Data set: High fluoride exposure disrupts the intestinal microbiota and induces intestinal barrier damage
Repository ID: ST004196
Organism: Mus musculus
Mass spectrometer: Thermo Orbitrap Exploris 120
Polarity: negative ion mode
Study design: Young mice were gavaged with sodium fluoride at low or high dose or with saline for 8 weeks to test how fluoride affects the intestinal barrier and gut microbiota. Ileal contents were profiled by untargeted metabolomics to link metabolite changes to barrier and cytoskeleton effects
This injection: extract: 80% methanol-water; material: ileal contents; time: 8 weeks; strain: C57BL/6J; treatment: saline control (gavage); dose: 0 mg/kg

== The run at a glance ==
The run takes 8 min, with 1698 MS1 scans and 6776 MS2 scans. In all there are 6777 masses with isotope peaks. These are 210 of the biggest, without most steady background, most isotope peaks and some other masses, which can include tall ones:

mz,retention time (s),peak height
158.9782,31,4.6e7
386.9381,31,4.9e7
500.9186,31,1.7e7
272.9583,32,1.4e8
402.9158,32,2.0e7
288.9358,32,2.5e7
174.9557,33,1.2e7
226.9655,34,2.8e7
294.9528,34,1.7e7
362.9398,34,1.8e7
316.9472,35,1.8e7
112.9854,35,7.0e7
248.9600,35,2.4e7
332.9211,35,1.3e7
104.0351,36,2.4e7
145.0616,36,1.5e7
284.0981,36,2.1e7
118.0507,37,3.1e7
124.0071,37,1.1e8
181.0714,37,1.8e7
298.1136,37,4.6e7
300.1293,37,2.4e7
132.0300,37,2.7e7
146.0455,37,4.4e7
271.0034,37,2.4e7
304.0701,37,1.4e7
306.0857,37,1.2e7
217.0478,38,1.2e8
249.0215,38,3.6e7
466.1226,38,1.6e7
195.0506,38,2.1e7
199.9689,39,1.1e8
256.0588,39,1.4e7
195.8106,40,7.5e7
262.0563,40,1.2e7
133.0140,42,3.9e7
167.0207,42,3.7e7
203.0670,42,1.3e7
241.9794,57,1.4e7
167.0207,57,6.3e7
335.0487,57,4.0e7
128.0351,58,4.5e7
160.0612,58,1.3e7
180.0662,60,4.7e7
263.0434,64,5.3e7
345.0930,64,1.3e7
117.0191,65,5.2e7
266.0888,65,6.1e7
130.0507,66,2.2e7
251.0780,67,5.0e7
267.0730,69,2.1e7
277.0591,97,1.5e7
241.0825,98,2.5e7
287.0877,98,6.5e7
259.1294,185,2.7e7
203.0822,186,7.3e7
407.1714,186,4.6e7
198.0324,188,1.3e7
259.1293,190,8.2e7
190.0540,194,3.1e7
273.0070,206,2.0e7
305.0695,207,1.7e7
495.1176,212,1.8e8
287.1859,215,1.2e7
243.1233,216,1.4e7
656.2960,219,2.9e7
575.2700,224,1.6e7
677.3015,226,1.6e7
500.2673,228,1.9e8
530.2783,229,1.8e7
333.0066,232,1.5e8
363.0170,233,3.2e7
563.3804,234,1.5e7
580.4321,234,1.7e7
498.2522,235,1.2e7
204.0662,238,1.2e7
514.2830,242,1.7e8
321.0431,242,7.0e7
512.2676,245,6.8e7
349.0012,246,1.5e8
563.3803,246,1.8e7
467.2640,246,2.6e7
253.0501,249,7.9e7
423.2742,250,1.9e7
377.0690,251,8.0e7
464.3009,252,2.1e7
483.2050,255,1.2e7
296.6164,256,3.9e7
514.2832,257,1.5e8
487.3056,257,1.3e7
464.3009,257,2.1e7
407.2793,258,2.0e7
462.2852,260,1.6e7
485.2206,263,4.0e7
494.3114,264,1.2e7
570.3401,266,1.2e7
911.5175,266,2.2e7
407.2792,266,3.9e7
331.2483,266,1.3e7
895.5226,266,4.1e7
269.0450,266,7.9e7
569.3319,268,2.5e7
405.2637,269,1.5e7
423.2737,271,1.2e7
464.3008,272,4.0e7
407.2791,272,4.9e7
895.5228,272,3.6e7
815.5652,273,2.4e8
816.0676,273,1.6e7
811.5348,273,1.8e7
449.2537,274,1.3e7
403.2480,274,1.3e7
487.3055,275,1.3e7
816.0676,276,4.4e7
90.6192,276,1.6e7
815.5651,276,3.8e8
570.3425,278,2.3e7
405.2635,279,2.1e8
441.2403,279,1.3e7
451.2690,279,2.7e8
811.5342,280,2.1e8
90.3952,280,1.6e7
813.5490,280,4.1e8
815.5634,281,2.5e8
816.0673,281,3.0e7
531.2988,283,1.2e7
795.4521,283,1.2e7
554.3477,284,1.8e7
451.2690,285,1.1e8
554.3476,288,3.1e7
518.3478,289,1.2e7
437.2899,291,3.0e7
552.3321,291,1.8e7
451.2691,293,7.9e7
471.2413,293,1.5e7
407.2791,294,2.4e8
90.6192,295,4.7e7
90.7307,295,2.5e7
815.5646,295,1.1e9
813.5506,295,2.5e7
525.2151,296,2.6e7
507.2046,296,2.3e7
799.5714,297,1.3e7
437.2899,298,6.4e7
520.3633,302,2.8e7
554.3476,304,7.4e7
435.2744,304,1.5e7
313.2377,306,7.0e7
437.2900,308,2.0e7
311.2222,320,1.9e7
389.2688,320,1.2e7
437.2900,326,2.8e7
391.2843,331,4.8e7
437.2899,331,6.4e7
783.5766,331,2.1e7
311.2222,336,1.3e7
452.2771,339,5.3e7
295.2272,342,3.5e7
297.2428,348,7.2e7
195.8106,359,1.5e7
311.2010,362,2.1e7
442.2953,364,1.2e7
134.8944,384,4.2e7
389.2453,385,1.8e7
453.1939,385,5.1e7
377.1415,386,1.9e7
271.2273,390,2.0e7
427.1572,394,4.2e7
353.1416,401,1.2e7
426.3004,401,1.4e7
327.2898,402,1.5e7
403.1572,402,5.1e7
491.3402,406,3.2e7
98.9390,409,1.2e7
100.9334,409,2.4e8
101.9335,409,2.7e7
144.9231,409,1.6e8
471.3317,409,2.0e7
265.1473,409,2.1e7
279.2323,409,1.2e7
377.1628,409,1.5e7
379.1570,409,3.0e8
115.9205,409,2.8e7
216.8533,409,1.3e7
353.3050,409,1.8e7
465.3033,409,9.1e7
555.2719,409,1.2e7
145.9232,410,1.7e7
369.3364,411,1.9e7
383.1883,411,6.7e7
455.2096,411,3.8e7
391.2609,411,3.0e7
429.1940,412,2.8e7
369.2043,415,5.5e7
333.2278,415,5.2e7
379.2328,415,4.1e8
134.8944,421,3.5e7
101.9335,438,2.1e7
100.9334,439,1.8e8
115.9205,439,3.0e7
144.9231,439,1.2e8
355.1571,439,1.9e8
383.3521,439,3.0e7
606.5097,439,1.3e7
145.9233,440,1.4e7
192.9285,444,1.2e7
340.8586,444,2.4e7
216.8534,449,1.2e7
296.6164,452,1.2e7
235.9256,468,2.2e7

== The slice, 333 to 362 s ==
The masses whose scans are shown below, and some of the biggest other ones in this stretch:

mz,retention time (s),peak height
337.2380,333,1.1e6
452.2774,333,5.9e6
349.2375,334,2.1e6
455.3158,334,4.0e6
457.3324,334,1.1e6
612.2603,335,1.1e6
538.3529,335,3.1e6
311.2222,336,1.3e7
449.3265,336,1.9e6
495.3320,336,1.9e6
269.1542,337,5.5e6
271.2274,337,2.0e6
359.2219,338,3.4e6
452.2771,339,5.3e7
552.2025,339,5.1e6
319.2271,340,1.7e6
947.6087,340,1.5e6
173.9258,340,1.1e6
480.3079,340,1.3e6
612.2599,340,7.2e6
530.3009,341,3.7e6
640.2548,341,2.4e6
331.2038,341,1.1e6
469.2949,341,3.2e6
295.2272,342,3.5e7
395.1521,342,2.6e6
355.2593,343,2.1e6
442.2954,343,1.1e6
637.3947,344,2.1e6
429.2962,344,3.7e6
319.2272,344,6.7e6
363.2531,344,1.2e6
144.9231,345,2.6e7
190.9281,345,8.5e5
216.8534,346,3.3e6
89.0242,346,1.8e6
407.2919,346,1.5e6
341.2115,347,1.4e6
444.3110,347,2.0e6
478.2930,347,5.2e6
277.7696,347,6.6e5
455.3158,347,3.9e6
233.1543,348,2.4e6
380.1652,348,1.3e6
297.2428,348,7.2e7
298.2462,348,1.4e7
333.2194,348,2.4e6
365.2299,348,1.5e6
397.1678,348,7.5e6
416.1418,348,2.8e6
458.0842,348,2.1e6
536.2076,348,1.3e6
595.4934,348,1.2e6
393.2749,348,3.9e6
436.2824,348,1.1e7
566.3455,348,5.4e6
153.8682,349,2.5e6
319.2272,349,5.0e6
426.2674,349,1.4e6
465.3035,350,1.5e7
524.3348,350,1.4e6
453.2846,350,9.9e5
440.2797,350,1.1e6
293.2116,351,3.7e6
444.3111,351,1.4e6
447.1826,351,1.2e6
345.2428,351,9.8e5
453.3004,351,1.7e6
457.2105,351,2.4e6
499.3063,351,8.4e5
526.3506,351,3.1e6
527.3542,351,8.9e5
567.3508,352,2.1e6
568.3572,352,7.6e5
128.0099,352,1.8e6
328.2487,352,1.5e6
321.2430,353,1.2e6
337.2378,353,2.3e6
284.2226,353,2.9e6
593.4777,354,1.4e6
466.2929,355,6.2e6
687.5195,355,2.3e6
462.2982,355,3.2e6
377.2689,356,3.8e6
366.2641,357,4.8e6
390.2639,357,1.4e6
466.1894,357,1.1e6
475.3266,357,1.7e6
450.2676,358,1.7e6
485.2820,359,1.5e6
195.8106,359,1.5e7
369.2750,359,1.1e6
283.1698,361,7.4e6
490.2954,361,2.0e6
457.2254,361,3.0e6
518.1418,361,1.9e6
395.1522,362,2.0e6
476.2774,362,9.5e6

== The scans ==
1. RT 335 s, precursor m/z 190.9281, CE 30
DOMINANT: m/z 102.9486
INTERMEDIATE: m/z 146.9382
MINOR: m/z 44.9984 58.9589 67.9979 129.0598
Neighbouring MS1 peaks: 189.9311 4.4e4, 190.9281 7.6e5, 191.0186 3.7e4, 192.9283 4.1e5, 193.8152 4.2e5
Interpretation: Reads as inorganic or metal-containing ion.

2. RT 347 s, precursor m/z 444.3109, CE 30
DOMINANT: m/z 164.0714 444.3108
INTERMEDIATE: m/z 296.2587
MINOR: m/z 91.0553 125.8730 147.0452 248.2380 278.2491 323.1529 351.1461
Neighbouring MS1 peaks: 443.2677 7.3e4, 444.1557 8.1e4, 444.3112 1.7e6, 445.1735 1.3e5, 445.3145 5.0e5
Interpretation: C27H42NO4-; most likely C27H43NO4 as [M-H]-. No structure assigned.
Peaks:
  147.0452: C9H7O2-
  164.0714: C9H10NO2-
  278.2491: C18H32NO- (loss of C9H10O3)
  296.2587: C18H34NO2- (loss of C9H8O2)
  444.3108: C27H42NO4- (precursor)

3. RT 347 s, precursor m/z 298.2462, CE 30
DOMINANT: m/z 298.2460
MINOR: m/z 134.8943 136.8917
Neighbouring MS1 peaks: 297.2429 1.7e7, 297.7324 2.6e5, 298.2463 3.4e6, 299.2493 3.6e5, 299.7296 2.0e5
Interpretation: Reads as inorganic or metal-containing ion.

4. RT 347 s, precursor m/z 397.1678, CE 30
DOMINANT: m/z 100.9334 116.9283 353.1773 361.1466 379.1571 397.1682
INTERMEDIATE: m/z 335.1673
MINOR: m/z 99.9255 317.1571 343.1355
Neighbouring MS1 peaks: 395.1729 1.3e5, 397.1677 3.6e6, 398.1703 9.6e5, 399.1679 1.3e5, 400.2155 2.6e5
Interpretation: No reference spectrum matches. No formula scored well. Neutral losses: H2O to 379.1571, 2 H2O to 361.1466, CO2 to 353.1773.

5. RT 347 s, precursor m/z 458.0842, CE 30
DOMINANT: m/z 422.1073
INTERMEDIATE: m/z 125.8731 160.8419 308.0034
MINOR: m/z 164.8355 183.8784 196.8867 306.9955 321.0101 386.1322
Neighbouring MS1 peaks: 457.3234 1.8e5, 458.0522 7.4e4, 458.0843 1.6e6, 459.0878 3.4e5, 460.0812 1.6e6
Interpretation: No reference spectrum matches. Formula candidates: C19H21ClNO10-, score 0.13. Neutral losses: HCl to 422.1073.

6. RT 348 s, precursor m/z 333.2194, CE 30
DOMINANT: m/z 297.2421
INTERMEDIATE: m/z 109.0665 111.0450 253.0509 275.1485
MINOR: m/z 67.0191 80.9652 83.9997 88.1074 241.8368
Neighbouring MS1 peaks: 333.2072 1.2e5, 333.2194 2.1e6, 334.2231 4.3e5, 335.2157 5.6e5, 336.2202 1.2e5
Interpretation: Best ion formula, uncertain: C18H34ClO3-.
Peaks:
  67.0191: C4H3O-
  109.0665: C7H9O-
  111.0450: C6H7O2-
  297.2421: C18H33O3- (loss of HCl)

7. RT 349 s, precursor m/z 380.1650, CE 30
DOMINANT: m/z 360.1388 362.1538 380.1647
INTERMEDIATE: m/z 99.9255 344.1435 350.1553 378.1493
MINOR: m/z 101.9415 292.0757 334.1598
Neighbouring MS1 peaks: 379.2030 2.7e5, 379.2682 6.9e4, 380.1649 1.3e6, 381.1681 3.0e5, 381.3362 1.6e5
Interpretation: Precursor ion composition C26H22NO2-; no structure assigned.
Peaks:
  334.1598: C25H20N- (loss of CH2O2)
  344.1435: C26H18N- (loss of 2 H2O)
  350.1553: C25H20NO- (loss of CH2O)
  362.1538: C26H20NO- (loss of H2O)
  380.1647: C26H22NO2- (precursor)

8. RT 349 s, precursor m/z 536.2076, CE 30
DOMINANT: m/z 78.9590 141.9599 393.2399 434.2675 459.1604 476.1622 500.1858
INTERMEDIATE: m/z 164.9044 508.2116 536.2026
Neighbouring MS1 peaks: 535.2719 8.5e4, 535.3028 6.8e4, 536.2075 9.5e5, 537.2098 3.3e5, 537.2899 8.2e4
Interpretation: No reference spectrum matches. Formula candidates: C23H39NO9PS-, score 0.12. Neutral losses: CO to 508.2116, 2 H2O to 500.1858.

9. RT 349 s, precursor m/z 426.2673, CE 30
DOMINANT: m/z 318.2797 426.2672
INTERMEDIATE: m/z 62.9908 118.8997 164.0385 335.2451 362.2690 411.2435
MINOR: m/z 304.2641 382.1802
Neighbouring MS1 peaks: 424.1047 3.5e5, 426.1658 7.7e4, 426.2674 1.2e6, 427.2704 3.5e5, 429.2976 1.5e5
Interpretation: C23H40NO4S-; most likely C23H41NO4S as [M-H]-. No structure assigned.
Peaks:
  62.9908: CH3OS-
  164.0385: C5H10NO3S-
  304.2641: C20H34NO- (loss of C3H6O3S)
  318.2797: C21H36NO- (loss of C2H4O3S)
  335.2451: C20H33NO3-•
  362.2690: C22H36NO3- (loss of CH4OS)
  411.2435: C22H37NO4S-•
  426.2672: C23H40NO4S- (precursor)

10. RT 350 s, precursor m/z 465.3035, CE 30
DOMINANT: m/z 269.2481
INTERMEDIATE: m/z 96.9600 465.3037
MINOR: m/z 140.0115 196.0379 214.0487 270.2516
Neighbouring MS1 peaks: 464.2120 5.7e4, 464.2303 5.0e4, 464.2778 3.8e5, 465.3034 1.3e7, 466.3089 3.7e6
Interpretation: [M-H]- of C27H46O4S; a weak lead is cholesterol sulfate, CC(C)CCCC(C)C1CCC2C3CC=C4CC(OS(=O)(=O)O)CCC4(C)C3CCC12C or something close to it.
Peaks:
  96.9600: HO4S-
  269.2481: C17H33O2- (loss of C10H12O2S)
  465.3037: C27H45O4S- (precursor)

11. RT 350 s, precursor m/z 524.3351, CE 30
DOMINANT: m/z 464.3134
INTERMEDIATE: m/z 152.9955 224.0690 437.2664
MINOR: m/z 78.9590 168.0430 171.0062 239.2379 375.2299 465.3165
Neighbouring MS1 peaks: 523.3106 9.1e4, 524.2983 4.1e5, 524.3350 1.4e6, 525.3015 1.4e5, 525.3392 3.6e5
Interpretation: The ion is C25H51NO8P-.
Peaks:
  78.9590: O3P-
  152.9955: C3H6O5P-
  224.0690: C7H15NO5P-
  437.2664: C21H42O7P- (loss of C4H9NO)
  464.3134: C23H47NO6P- (loss of C2H4O2)

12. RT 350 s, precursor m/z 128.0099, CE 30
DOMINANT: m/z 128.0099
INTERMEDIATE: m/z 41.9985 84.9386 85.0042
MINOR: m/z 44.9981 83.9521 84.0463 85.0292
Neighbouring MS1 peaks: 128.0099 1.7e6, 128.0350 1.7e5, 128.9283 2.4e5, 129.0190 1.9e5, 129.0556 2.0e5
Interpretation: The ion is C3H2N3O3-.
Peaks:
  41.9985: CNO- (loss of C2H2N2O2)
  85.0042: C2HN2O2- (loss of HNCO)
  128.0099: C3H2N3O3- (precursor)

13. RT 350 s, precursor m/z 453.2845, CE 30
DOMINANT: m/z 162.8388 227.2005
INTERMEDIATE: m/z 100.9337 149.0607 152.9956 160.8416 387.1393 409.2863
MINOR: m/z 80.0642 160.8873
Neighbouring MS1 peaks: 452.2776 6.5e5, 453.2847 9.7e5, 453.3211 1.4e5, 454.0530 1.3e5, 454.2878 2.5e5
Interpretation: Best ion formula, uncertain: C25H41O7-. Much of the strong signal is not assigned to this ion.

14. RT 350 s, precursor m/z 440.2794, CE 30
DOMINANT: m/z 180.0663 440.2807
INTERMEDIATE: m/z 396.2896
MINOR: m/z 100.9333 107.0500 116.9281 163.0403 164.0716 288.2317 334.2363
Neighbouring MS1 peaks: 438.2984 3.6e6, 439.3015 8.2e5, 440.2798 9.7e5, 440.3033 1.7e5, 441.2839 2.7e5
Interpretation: A weak lead: FA 18:3 amide of tyrosine, C27H39NO4, [M-H]-.
Peaks:
  107.0500: C7H7O-
  163.0403: C9H7O3-
  164.0716: C9H10NO2-
  180.0663: C9H10NO3-
  396.2896: C26H38NO2- (loss of CO2)
  440.2807: C27H38NO4- (precursor)

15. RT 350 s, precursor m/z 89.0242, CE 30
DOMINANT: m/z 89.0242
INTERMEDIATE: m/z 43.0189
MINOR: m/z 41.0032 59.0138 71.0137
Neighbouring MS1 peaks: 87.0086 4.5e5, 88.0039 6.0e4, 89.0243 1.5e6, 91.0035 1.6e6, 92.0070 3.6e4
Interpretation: The ion is C3H5O3-.
Peaks:
  41.0032: C2HO- (loss of CH4O2)
  43.0189: C2H3O- (loss of CH2O2)
  59.0138: C2H3O2- (loss of CH2O)
  71.0137: C3H3O2- (loss of H2O)
  89.0242: C3H5O3- (precursor)

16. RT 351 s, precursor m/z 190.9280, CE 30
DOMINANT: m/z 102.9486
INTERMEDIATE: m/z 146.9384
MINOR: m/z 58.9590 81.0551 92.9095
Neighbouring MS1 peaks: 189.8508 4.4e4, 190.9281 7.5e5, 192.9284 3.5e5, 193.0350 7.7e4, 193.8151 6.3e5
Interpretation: Reads as inorganic or metal-containing ion.

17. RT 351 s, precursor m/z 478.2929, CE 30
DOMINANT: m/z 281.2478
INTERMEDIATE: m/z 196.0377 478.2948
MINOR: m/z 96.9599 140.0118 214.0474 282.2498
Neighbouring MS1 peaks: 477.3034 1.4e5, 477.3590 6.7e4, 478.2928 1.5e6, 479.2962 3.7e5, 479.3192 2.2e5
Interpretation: Lipid: LPE 18:1 (C23H46NO7P, [M-H]-). The chain is known only by its carbons and double bonds.
Peaks:
  196.0377: C5H11NO5P-
  281.2478: C18H33O2- (loss of C5H12NO5P)
  478.2948: C23H45NO7P- (precursor)

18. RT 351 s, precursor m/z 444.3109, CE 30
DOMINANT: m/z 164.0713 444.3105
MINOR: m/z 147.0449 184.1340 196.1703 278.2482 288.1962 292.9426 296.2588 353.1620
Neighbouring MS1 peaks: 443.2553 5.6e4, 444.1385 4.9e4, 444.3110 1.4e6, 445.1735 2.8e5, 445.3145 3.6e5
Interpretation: C27H42NO4-; most likely C27H43NO4 as [M-H]-. No structure assigned.
Peaks:
  147.0449: C9H7O2-
  164.0713: C9H10NO2-
  184.1340: C10H18NO2-
  196.1703: C12H22NO-
  288.1962: C18H26NO2- (loss of C9H16O2)
  296.2588: C18H34NO2- (loss of C9H8O2)
  444.3105: C27H42NO4- (precursor)

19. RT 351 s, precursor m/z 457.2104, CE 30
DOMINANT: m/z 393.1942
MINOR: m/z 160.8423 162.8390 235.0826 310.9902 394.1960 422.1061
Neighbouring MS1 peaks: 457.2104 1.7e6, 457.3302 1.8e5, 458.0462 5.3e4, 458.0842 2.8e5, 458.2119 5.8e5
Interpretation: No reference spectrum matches. Formula candidates: C19H37O10S-, score 0.09. Neutral losses: CH2O2 + H2O to 393.1942.

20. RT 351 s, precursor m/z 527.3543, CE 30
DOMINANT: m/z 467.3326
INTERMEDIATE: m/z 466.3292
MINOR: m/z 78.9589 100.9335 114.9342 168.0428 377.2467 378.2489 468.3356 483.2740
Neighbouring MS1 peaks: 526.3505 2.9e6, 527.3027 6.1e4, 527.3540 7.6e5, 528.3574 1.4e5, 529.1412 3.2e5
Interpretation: Best ion formula, uncertain: C25H53NO8P-. What was isolated is the M+1 isotope of that ion.

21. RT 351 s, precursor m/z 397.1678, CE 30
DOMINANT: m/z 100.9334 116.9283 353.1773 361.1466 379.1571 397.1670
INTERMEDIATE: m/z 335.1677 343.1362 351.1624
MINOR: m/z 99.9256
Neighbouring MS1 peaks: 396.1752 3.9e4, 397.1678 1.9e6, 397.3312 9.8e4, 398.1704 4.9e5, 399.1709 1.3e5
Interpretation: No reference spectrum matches. No formula scored well. Neutral losses: H2O to 379.1571, 2 H2O to 361.1466, CO2 to 353.1773, 3 H2O to 343.1362.

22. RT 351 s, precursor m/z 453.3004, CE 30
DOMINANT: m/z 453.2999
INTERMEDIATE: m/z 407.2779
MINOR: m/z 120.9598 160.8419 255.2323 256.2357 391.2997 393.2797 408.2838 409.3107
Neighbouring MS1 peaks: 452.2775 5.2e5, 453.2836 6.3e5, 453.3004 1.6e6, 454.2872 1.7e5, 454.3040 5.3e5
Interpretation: C29H41O4-; most likely C29H42O4 as [M-H]-. No structure assigned.

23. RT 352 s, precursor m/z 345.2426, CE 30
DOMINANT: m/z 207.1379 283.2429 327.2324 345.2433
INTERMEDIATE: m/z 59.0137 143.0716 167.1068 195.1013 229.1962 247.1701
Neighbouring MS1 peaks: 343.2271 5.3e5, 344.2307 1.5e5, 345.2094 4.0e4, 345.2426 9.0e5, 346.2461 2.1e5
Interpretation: Probably FA 22:5;O, C22H34O3, as [M-H]-.
Peaks:
  59.0137: C2H3O2-
  143.0716: C7H11O3-
  167.1068: C10H15O2- (loss of C12H18O)
  195.1013: C11H15O3- (loss of C11H18)
  207.1379: C13H19O2- (loss of C9H14O)
  229.1962: C17H25- (loss of C5H8O3)
  247.1701: C16H23O2- (loss of C6H10O)
  283.2429: C21H31- (loss of CH2O3)
  327.2324: C22H31O2- (loss of H2O)
  345.2433: C22H33O3- (precursor)

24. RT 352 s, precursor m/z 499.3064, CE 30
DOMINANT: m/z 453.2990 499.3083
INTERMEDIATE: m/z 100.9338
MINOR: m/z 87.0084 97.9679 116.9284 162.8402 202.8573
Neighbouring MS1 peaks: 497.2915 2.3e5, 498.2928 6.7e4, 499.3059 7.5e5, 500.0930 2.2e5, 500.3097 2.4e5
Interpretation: Best ion formula, uncertain: C30H43O6-. A better scan would help confirm this.
Peaks:
  87.0084: C3H3O3-
  453.2990: C29H41O4- (loss of CH2O2)
  499.3083: C30H43O6- (precursor)

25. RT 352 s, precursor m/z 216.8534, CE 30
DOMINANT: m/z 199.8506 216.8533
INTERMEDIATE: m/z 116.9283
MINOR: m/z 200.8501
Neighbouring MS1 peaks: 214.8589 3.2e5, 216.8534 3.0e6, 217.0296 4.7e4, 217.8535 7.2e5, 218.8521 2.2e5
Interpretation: Reads as inorganic or metal-containing ion.

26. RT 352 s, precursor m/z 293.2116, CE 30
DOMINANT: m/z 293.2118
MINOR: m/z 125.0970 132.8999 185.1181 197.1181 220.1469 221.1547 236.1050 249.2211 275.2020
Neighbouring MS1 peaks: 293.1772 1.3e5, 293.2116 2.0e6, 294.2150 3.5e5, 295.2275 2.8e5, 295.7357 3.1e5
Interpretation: Probably FA 18:3;O, C18H30O3, as [M-H]-.
Peaks:
  125.0970: C8H13O- (loss of C10H16O2)
  185.1181: C10H17O3- (loss of C8H12)
  197.1181: C11H17O3- (loss of C7H12)
  220.1469: C14H20O2-•
  221.1547: C14H21O2- (loss of C4H8O)
  249.2211: C17H29O- (loss of CO2)
  275.2020: C18H27O2- (loss of H2O)
  293.2118: C18H29O3- (precursor)

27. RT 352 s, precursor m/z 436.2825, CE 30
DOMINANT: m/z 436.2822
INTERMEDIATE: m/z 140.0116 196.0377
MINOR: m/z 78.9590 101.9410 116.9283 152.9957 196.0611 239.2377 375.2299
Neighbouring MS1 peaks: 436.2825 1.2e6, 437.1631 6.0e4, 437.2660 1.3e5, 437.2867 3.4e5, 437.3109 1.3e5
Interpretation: The ion is C21H43NO6P-.
Peaks:
  78.9590: O3P-
  140.0116: C2H7NO4P-
  152.9957: C3H6O5P-
  196.0377: C5H11NO5P-
  239.2377: C16H31O- (loss of C5H12NO5P)
  375.2299: C19H36O5P- (loss of C2H7NO)
  436.2822: C21H43NO6P- (precursor)

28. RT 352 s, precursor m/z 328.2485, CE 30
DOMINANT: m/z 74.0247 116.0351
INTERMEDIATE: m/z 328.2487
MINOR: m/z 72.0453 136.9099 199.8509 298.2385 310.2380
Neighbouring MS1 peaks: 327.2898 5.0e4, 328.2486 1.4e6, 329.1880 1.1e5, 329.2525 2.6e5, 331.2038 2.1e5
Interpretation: [M-H]- of C18H35NO4; probably 3-hydroxyhexadecanoyl glycine, CCCCCCCCCCCCCC(O)CC(=O)NCC(=O)O or a near isomer. Class: Carboxylic acids and derivatives.
Peaks:
  72.0453: C3H6NO-
  74.0247: C2H4NO2-
  116.0351: C4H6NO3-
  328.2487: C18H34NO4- (precursor)

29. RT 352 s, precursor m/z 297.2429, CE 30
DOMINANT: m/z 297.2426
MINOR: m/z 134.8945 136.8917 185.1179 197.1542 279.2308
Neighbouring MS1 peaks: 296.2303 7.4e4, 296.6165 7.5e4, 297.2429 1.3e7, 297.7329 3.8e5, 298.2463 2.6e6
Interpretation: Elutes with scan 6, and together they fit one molecule, C18H34O3, as [M+Cl]- there and [M-H]- here. The ion is then C18H33O3-.
Peaks:
  185.1179: C10H17O3- (loss of C8H16)
  197.1542: C12H21O2- (loss of C6H12O)
  297.2426: C18H33O3- (precursor)

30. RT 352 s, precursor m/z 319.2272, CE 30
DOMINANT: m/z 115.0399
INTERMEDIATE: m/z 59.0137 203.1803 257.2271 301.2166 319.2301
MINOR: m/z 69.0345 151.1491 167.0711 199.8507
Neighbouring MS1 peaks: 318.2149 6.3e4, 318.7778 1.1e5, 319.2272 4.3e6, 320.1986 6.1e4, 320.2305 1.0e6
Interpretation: C20H32O3, seen as [M-H]-: FA 20:4;O.
Peaks:
  59.0137: C2H3O2-
  69.0345: C4H5O-
  115.0399: C5H7O3-
  151.1491: C11H19- (loss of C9H12O3)
  203.1803: C15H23- (loss of C5H8O3)
  257.2271: C19H29- (loss of CH2O3)
  301.2166: C20H29O2- (loss of H2O)
  319.2301: C20H31O3- (precursor)

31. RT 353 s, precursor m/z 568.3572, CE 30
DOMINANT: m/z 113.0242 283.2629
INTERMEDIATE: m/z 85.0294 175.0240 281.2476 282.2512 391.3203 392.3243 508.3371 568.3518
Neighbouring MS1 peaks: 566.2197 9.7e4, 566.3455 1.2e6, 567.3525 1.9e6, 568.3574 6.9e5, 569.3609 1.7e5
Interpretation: Best ion formula, uncertain: C31H51O9-. What was isolated is the M+1 isotope of that ion.

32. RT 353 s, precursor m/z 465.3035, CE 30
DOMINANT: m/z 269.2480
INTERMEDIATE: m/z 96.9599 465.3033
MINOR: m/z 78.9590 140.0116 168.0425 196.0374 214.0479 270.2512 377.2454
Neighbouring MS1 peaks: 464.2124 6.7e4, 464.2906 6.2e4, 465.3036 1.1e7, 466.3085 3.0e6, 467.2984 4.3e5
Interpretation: [M-H]- of C27H46O4S; a weak lead is cholesterol sulfate, CC(C)CCCC(C)C1CCC2C3CC=C4CC(OS(=O)(=O)O)CCC4(C)C3CCC12C or something close to it.
Peaks:
  96.9599: HO4S-
  269.2480: C17H33O2- (loss of C10H12O2S)
  465.3033: C27H45O4S- (precursor)

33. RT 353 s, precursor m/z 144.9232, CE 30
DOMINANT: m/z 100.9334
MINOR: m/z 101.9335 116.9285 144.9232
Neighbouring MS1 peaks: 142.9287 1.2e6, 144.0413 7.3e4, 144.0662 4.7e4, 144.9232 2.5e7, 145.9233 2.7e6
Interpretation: Reads as inorganic or metal-containing ion. A better scan would help confirm this.

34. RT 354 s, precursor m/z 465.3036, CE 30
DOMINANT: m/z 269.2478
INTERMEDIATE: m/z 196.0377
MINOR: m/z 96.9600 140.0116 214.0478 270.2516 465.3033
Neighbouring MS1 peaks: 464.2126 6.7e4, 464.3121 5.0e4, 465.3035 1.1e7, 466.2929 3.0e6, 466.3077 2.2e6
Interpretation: [M-H]- of C27H46O4S; a weak lead is cholesterol sulfate, CC(C)CCCC(C)C1CCC2C3CC=C4CC(OS(=O)(=O)O)CCC4(C)C3CCC12C or something close to it.
Peaks:
  96.9600: HO4S-
  269.2478: C17H33O2- (loss of C10H12O2S)
  465.3033: C27H45O4S- (precursor)

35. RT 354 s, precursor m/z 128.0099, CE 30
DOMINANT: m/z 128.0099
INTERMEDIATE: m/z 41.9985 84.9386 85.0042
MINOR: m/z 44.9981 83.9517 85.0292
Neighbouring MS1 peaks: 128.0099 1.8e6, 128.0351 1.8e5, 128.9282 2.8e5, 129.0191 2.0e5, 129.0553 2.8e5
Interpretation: The ion is C3H2N3O3-.
Peaks:
  41.9985: CNO- (loss of C2H2N2O2)
  85.0042: C2HN2O2- (loss of HNCO)
  128.0099: C3H2N3O3- (precursor)

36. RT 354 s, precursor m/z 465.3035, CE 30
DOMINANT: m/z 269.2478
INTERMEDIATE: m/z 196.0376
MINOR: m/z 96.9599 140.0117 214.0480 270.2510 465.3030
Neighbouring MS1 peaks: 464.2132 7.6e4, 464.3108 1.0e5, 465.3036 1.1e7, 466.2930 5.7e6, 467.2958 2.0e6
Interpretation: [M-H]- of C27H46O4S; a weak lead is cholesterol sulfate, CC(C)CCCC(C)C1CCC2C3CC=C4CC(OS(=O)(=O)O)CCC4(C)C3CCC12C or something close to it.
Peaks:
  96.9599: HO4S-
  269.2478: C17H33O2- (loss of C10H12O2S)
  465.3030: C27H45O4S- (precursor)

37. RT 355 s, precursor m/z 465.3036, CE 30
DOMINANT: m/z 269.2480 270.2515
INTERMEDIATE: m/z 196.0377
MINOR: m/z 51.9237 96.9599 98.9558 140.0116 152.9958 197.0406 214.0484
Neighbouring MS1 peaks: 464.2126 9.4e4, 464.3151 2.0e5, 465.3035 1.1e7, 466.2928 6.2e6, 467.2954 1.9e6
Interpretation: The ion is C27H45O4S-. A better scan would help confirm this. Much of the strong signal is not assigned to this ion.

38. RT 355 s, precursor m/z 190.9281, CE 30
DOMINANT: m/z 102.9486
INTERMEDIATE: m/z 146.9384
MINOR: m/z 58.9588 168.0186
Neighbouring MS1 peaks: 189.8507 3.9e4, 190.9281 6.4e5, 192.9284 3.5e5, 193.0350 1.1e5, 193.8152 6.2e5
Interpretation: Reads as inorganic or metal-containing ion.

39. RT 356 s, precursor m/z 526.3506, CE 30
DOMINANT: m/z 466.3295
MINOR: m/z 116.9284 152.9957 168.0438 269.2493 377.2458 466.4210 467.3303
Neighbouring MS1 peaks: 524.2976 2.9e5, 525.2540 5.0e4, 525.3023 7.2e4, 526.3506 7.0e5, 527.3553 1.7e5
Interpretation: Best ion formula, uncertain: C25H53NO8P-.
Peaks:
  466.3295: C23H49NO6P- (loss of C2H4O2)

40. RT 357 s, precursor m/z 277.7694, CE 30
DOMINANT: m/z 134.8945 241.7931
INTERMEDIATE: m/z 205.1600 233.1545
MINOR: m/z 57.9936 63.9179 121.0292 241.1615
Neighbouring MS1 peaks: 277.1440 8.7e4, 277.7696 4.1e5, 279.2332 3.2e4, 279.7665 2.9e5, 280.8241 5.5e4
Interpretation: Reads as inorganic or metal-containing ion.

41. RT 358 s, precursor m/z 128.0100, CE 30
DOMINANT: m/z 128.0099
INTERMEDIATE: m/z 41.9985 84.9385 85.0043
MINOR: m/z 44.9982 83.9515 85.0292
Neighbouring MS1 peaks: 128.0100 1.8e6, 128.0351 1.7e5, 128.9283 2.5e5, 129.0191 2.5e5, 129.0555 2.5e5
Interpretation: The ion is C3H2N3O3-.
Peaks:
  41.9985: CNO- (loss of C2H2N2O2)
  85.0043: C2HN2O2- (loss of HNCO)
  128.0099: C3H2N3O3- (precursor)

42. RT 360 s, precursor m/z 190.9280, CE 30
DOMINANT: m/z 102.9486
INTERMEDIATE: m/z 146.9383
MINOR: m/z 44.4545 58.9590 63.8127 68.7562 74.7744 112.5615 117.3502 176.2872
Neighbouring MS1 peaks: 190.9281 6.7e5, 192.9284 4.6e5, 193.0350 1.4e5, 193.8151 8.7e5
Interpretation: Reads as inorganic or metal-containing ion.

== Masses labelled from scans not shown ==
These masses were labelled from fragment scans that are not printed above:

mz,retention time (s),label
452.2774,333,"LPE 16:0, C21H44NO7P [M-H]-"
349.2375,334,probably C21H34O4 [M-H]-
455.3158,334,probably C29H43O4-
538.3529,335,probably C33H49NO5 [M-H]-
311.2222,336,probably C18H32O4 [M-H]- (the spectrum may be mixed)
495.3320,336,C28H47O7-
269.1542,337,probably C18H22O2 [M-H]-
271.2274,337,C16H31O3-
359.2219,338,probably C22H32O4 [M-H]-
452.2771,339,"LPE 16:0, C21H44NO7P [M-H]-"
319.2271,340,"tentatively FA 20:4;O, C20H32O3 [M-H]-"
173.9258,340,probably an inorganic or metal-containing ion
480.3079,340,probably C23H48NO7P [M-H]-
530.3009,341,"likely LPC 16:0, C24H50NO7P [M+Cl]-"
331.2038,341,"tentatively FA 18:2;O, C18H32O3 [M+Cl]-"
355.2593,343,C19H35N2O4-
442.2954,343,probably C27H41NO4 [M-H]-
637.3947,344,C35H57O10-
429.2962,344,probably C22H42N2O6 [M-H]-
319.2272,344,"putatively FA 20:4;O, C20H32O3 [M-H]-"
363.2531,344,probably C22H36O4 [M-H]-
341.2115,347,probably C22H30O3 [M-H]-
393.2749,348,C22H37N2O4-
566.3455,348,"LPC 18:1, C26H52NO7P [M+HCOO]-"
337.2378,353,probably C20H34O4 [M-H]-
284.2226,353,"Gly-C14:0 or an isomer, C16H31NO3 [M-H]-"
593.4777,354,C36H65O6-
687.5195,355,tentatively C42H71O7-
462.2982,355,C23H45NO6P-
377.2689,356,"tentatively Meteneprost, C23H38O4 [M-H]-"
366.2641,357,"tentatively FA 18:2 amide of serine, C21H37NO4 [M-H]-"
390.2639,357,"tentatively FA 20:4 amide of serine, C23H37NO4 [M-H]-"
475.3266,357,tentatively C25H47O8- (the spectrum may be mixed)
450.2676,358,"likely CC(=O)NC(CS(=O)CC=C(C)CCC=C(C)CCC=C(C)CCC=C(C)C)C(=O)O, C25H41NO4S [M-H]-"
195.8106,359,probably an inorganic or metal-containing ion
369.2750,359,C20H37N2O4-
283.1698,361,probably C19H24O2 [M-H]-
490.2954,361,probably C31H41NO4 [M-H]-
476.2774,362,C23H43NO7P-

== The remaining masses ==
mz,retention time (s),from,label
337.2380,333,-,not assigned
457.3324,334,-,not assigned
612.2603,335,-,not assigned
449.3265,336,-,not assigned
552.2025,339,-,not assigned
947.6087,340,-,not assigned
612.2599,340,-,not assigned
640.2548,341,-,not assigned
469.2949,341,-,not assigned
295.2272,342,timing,probably [M-H]- of the molecule that gives 331.2038 (tentatively FA 18:2;O)
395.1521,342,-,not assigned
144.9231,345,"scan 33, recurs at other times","probably an inorganic or metal-containing ion (perhaps background, or a peak's tail)"
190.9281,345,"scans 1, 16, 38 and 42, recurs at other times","probably an inorganic or metal-containing ion (perhaps background, or a peak's tail)"
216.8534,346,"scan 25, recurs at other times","probably an inorganic or metal-containing ion (perhaps background, or a peak's tail)"
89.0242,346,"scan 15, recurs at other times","C3H5O3- (perhaps background, or a peak's tail)"
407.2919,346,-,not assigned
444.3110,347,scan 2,probably C27H43NO4 [M-H]-
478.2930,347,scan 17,"LPE 18:1, C23H46NO7P [M-H]-"
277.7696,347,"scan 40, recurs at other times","probably an inorganic or metal-containing ion (perhaps background, or a peak's tail)"
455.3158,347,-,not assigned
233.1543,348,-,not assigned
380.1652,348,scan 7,C26H22NO2-
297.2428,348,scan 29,"C18H33O3-, which with 333.2194, 365.2299 and 595.4934 fits [M-H]- of C18H34O3"
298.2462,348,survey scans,probably an isotope peak of 297.2428
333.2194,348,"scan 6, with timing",probably [M+Cl]- of the molecule that gives 297.2428 (C18H34O3)
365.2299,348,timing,probably [M-H+HCOONa]- of the molecule that gives 297.2428 (C18H34O3)
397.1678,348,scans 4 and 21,not assigned
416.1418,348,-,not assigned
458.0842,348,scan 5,not assigned
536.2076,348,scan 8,not assigned
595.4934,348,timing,probably [2M-H]- of the molecule that gives 297.2428 (C18H34O3)
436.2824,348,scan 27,C21H43NO6P-
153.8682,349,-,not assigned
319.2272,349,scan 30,"putatively FA 20:4;O, C20H32O3 [M-H]-"
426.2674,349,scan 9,probably C23H41NO4S [M-H]-
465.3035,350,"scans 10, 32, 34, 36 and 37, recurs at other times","tentatively cholesterol sulfate or an isomer, C27H46O4S [M-H]- (perhaps background, or a peak's tail)"
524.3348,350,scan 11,C25H51NO8P-
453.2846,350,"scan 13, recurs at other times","tentatively C25H41O7- (the spectrum may be mixed) (perhaps background, or a peak's tail)"
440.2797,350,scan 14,"tentatively FA 18:3 amide of tyrosine, C27H39NO4 [M-H]-"
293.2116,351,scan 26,"likely FA 18:3;O, C18H30O3 [M-H]-"
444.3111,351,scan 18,probably C27H43NO4 [M-H]-
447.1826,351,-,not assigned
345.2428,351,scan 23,"likely FA 22:5;O, C22H34O3 [M-H]-"
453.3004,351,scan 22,probably C29H42O4 [M-H]-
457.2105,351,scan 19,not assigned
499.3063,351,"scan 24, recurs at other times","tentatively C30H43O6- (perhaps background, or a peak's tail)"
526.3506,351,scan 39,tentatively C25H53NO8P-
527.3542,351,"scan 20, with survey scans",probably an isotope peak of 526.3506
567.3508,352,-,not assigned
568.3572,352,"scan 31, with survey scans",probably an isotope peak of 567.3508
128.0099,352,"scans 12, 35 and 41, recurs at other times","C3H2N3O3- (perhaps background, or a peak's tail)"
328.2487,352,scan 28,"likely 3-hydroxyhexadecanoyl glycine or an isomer, C18H35NO4 [M-H]-"
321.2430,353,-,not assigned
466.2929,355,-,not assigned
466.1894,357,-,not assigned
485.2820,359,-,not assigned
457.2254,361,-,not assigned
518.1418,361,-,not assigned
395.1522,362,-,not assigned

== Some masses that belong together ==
- At 341 s, 2 masses probably come from one molecule, tentatively FA 18:2;O (C18H32O3): 331.2038 [M+Cl]- and 295.2272 [M-H]-.
- At 348 s, 4 masses probably come from one molecule, C18H34O3: 297.2428 [M-H]-, 333.2194 [M+Cl]-, 365.2299 [M-H+HCOONa]- and 595.4934 [2M-H]-.